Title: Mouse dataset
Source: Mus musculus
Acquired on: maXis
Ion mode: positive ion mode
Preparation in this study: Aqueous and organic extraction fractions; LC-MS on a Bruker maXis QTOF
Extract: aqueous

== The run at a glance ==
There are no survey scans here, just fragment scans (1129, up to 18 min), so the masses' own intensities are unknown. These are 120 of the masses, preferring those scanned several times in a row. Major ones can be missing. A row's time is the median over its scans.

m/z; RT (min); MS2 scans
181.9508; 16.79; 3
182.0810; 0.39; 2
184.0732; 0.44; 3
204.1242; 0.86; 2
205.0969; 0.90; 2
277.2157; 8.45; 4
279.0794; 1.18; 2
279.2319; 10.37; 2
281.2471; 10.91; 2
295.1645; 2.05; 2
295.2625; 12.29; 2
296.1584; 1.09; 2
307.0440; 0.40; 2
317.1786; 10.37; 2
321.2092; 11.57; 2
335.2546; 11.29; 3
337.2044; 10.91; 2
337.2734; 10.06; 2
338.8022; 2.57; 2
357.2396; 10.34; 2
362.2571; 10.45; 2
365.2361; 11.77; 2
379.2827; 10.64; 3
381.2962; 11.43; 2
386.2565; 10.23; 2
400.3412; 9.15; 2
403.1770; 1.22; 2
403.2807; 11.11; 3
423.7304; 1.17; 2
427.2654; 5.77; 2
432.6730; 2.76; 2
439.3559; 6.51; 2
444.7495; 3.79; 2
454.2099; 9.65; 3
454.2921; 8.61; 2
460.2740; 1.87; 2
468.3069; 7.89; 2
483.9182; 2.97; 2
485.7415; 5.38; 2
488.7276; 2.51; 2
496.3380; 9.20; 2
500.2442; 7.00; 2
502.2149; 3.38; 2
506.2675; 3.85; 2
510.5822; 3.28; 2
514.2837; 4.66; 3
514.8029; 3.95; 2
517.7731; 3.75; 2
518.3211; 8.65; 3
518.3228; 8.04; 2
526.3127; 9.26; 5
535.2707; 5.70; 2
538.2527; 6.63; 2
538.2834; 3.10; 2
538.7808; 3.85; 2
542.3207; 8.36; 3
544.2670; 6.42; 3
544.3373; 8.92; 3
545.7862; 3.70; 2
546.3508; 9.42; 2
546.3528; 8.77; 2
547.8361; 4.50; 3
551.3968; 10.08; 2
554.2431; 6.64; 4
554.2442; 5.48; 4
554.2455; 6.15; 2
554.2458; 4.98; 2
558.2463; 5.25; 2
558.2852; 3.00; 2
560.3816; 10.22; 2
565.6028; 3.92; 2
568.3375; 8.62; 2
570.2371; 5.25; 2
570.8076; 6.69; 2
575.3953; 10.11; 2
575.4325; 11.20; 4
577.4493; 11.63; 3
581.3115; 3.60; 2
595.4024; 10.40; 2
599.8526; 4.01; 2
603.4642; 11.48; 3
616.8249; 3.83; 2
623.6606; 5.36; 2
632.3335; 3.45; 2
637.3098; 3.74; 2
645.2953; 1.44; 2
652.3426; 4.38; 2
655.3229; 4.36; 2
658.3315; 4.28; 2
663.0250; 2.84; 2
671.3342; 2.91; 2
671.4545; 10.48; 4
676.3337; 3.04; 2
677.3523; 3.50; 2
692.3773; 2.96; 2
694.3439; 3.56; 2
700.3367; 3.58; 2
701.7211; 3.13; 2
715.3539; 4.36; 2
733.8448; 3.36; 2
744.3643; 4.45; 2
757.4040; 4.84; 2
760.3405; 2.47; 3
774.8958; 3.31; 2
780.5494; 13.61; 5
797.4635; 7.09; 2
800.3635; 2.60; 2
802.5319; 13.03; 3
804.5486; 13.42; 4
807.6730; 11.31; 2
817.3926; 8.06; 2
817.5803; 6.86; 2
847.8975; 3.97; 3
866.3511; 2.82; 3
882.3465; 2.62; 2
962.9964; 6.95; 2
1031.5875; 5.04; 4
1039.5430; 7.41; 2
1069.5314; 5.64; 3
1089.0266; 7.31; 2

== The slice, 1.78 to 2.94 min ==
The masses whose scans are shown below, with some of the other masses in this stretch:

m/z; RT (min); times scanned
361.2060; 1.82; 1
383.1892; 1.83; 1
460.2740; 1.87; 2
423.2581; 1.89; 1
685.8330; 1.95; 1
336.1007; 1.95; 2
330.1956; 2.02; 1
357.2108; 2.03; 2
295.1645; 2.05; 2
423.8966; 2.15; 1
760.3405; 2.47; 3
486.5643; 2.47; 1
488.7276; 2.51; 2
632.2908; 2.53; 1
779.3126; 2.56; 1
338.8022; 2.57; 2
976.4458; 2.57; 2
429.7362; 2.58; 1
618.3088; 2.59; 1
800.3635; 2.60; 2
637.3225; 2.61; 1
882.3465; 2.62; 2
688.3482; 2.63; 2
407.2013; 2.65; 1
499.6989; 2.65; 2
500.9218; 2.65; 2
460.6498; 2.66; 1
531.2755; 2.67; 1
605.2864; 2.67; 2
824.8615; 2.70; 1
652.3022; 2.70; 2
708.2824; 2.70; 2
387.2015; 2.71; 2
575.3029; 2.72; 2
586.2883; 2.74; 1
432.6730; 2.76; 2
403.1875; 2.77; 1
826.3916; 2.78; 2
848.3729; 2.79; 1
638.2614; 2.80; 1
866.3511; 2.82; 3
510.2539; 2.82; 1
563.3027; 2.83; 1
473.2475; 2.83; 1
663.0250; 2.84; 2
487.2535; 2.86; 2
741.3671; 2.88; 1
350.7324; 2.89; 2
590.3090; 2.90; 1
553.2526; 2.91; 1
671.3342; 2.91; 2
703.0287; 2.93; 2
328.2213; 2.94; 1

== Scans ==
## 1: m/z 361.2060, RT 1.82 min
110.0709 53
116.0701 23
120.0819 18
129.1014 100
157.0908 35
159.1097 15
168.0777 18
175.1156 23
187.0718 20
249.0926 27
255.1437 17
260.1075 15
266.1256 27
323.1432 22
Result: By mass alone: 116.0701 C5H10NO2+.

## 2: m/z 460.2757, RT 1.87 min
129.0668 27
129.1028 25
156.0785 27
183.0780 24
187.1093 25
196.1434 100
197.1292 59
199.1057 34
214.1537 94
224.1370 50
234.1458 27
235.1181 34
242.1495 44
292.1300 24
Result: C20H38N5O7+; most likely C20H37N5O7 as [M+H]+. No structure assigned. This scan alone may not settle the call.
Peaks: 242.1495 = C11H20N3O3+; 214.1537 = C10H20N3O2+; 199.1057 = C7H13N5O2+•; 197.1292 = C10H17N2O2+; 196.1434 = C10H18N3O+; 187.1093 = C11H13N3+•; 183.0780 = C11H9N3+•; 129.0668 = C5H9N2O2+

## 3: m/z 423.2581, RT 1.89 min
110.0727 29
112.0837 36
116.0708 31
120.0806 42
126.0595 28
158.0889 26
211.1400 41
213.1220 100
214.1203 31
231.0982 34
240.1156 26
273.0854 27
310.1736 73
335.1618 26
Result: Best ion formula, uncertain: C21H35N4O5+.
Peaks: 335.1618 = C17H23N2O5+; 310.1736 = C15H24N3O4+; 231.0982 = C9H15N2O5+; 213.1220 = C10H17N2O3+; 211.1400 = C6H19N4O4+; 120.0806 = C8H10N+; 116.0708 = C5H10NO2+

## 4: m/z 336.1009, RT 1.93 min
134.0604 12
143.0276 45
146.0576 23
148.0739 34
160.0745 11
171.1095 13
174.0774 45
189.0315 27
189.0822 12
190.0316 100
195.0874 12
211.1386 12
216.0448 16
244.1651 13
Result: C15H18N3O4S+; most likely C15H17N3O4S as [M+H]+. No structure assigned.
Peaks: 195.0874 = C10H13NO3+•; 190.0316 = C10H8NOS+; 189.0315 = C6H9N2O3S+; 174.0774 = C10H10N2O+•; 160.0745 = C10H10NO+; 143.0276 = C5H7N2OS+; 134.0604 = C8H8NO+
Ranked candidates for C15H17N3O4S [M+H]+: O=C(O)CNC(=O)C1CSC(Cc2c[nH]c3ccc(O)cc23)N1 (in silico), p=0.17; none of these, p=0.83

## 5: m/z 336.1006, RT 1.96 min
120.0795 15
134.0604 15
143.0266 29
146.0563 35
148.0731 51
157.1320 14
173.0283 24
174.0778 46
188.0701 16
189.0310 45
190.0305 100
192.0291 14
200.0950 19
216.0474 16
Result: C15H18N3O4S+; most likely C15H17N3O4S as [M+H]+. No structure assigned.
Peaks: 216.0474 = C12H10NOS+; 200.0950 = C12H12N2O+•; 192.0291 = C9H6NO4+; 190.0305 = C10H8NOS+; 188.0701 = C11H10NO2+; 174.0778 = C10H10N2O+•; 173.0283 = C10H7NS+•; 146.0563 = C4H8N3O3+; 143.0266 = C5H7N2OS+; 134.0604 = C8H8NO+; 120.0795 = C8H10N+
Ranked candidates for C15H17N3O4S [M+H]+: O=C(O)CNC(=O)C1CSC(Cc2c[nH]c3ccc(O)cc23)N1 (in silico), p=0.23; none of these, p=0.77

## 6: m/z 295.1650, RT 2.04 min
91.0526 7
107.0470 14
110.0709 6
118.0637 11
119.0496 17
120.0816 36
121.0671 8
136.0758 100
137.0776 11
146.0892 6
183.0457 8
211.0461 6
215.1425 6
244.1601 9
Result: C15H23N2O4+; most likely C15H22N2O4 as [M+H]+. No structure assigned. Class: Carboxylic acids and derivatives.
Peaks: 136.0758 = C8H10NO+; 120.0816 = C8H10N+; 119.0496 = C8H7O+; 118.0637 = C8H8N+

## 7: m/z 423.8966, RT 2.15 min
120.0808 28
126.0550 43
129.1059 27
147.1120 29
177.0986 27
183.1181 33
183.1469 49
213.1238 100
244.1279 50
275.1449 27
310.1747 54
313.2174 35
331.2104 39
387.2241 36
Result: By mass alone: 147.1120 C6H15N2O2+, 120.0808 C8H10N+.

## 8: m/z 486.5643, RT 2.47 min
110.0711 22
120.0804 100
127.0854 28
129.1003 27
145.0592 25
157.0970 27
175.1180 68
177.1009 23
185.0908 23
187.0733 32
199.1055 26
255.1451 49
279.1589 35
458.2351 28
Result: By mass alone: 120.0804 C8H10N+.

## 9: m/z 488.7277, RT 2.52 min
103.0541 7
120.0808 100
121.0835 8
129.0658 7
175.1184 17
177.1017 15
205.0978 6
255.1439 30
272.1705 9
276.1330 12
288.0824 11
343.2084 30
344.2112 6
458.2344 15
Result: By mass alone: 120.0808 C8H10N+, 103.0541 C8H7+.

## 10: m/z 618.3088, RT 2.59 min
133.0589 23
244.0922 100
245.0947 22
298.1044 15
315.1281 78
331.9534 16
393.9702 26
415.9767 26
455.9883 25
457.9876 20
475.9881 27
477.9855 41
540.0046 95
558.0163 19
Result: C25H44N7O11+; most likely C25H43N7O11 as [M+H]+. No structure assigned.

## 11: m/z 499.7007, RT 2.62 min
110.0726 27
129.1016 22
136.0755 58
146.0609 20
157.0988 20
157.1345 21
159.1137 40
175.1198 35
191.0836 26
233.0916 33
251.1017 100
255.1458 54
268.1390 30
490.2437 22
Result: By mass alone: 157.1345 C8H17N2O+.

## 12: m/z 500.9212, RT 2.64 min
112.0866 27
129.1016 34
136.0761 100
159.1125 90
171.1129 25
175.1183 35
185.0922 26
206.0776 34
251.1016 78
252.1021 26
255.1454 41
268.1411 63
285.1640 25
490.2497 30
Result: By mass alone: 136.0761 C8H10NO+.

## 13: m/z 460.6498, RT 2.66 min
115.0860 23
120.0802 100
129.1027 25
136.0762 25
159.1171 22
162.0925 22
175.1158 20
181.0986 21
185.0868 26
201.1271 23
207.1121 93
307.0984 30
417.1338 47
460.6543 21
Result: By mass alone: 159.1171 C12H15+, 136.0762 C8H10NO+, 120.0802 C8H10N+, 115.0860 C5H11N2O+.

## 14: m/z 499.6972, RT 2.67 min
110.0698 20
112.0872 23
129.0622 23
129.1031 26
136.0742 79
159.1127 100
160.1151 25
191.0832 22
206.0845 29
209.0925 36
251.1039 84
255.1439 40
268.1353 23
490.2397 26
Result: Unknown.

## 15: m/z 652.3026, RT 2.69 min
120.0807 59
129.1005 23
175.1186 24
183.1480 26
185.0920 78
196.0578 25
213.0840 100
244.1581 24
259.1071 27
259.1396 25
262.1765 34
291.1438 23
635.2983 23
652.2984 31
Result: By mass alone: 120.0807 C8H10N+.

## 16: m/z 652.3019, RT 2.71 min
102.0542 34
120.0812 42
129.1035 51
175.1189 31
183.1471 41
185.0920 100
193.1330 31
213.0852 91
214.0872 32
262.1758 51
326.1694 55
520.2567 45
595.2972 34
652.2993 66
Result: By mass alone: 120.0812 C8H10N+, 102.0542 C4H8NO2+.

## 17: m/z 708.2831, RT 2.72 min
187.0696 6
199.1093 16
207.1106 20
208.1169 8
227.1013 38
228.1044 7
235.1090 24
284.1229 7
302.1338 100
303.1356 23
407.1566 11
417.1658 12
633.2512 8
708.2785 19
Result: No annotation.

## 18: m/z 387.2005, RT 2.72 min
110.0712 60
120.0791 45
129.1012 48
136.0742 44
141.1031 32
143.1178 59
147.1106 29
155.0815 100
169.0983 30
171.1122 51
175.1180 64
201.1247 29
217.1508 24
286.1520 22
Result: By mass alone: 141.1031 C7H13N2O+.

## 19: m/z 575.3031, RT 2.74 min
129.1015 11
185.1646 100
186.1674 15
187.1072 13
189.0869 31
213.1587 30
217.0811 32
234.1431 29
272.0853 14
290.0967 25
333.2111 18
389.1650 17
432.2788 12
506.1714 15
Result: Unassigned.

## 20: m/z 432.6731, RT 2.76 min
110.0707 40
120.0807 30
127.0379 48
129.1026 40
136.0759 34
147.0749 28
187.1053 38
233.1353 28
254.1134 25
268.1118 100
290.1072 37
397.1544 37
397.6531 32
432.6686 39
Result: By mass alone: 120.0807 C8H10N+.

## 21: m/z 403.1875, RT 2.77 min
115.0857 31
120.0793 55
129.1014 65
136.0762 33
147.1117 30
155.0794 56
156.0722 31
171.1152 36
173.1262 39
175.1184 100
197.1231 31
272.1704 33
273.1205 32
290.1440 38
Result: By mass alone: 147.1117 C6H15N2O2+, 136.0762 C8H10NO+, 115.0857 C5H11N2O+.

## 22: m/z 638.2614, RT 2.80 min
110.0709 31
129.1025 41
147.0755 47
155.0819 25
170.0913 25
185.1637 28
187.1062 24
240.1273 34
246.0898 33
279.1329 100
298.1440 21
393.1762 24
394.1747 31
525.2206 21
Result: By mass alone: 147.0755 C5H11N2O3+.

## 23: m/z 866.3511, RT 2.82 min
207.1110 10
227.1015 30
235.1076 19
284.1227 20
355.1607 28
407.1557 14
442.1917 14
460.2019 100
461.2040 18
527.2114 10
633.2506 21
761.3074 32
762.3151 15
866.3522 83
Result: Best ion formula, uncertain: C36H52N9O16+.
Peaks: 866.3522 = precursor; 761.3074 = C33H45N8O13+; 235.1076 = C12H15N2O3+; 227.1015 = C10H15N2O4+

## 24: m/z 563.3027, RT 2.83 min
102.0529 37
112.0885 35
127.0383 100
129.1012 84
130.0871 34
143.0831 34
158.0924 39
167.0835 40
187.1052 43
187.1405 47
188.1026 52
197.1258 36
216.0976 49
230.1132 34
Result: By mass alone: 130.0871 C6H12NO2+.

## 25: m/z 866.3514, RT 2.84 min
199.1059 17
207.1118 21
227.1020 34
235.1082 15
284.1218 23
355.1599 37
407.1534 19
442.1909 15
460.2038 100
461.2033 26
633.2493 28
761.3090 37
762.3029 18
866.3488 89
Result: Best ion formula, uncertain: C36H52N9O16+.
Peaks: 866.3488 = precursor; 762.3029 = C32H44N9O13+; 761.3090 = C33H45N8O13+; 235.1082 = C12H15N2O3+; 207.1118 = C11H15N2O2+

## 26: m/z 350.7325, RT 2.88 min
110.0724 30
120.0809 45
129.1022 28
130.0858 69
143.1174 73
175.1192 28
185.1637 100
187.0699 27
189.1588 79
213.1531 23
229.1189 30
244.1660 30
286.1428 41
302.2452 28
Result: By mass alone: 120.0809 C8H10N+.

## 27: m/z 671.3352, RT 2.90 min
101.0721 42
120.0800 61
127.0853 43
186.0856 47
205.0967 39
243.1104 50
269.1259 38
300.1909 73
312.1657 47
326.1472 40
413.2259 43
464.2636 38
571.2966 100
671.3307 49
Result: No confident match or formula.

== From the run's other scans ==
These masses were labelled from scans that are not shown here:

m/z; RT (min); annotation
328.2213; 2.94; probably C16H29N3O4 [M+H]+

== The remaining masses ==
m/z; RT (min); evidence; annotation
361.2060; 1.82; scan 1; unassigned
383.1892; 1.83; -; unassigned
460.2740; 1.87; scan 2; probably C20H37N5O7 [M+H]+
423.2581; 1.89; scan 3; tentatively C21H35N4O5+
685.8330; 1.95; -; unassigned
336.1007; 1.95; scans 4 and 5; probably C15H17N3O4S [M+H]+
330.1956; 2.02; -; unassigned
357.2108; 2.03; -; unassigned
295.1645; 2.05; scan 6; probably C15H22N2O4 [M+H]+
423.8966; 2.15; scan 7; unassigned
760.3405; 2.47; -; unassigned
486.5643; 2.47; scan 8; unassigned
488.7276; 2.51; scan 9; unassigned
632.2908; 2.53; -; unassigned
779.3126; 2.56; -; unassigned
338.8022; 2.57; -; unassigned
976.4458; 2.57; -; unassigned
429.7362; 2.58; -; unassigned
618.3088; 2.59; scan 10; probably C25H43N7O11 [M+H]+
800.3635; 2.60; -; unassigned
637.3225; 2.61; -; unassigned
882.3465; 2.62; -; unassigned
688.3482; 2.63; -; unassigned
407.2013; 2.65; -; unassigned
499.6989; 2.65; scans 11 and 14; unassigned
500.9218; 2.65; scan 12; unassigned
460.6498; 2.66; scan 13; unassigned
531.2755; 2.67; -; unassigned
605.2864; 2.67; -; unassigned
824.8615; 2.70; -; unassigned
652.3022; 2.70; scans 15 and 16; unassigned
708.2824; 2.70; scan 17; unassigned
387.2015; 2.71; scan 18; unassigned
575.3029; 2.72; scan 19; unassigned
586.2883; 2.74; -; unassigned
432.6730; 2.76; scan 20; unassigned
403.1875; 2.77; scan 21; unassigned
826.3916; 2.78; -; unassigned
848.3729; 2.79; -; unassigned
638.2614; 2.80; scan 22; unassigned
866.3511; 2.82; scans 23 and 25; tentatively C36H52N9O16+
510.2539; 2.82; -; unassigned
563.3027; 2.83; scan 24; unassigned
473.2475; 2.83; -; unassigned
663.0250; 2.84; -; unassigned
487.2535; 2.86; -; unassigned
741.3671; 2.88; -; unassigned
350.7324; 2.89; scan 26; unassigned
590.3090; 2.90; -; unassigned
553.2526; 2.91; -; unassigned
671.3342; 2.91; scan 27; unassigned
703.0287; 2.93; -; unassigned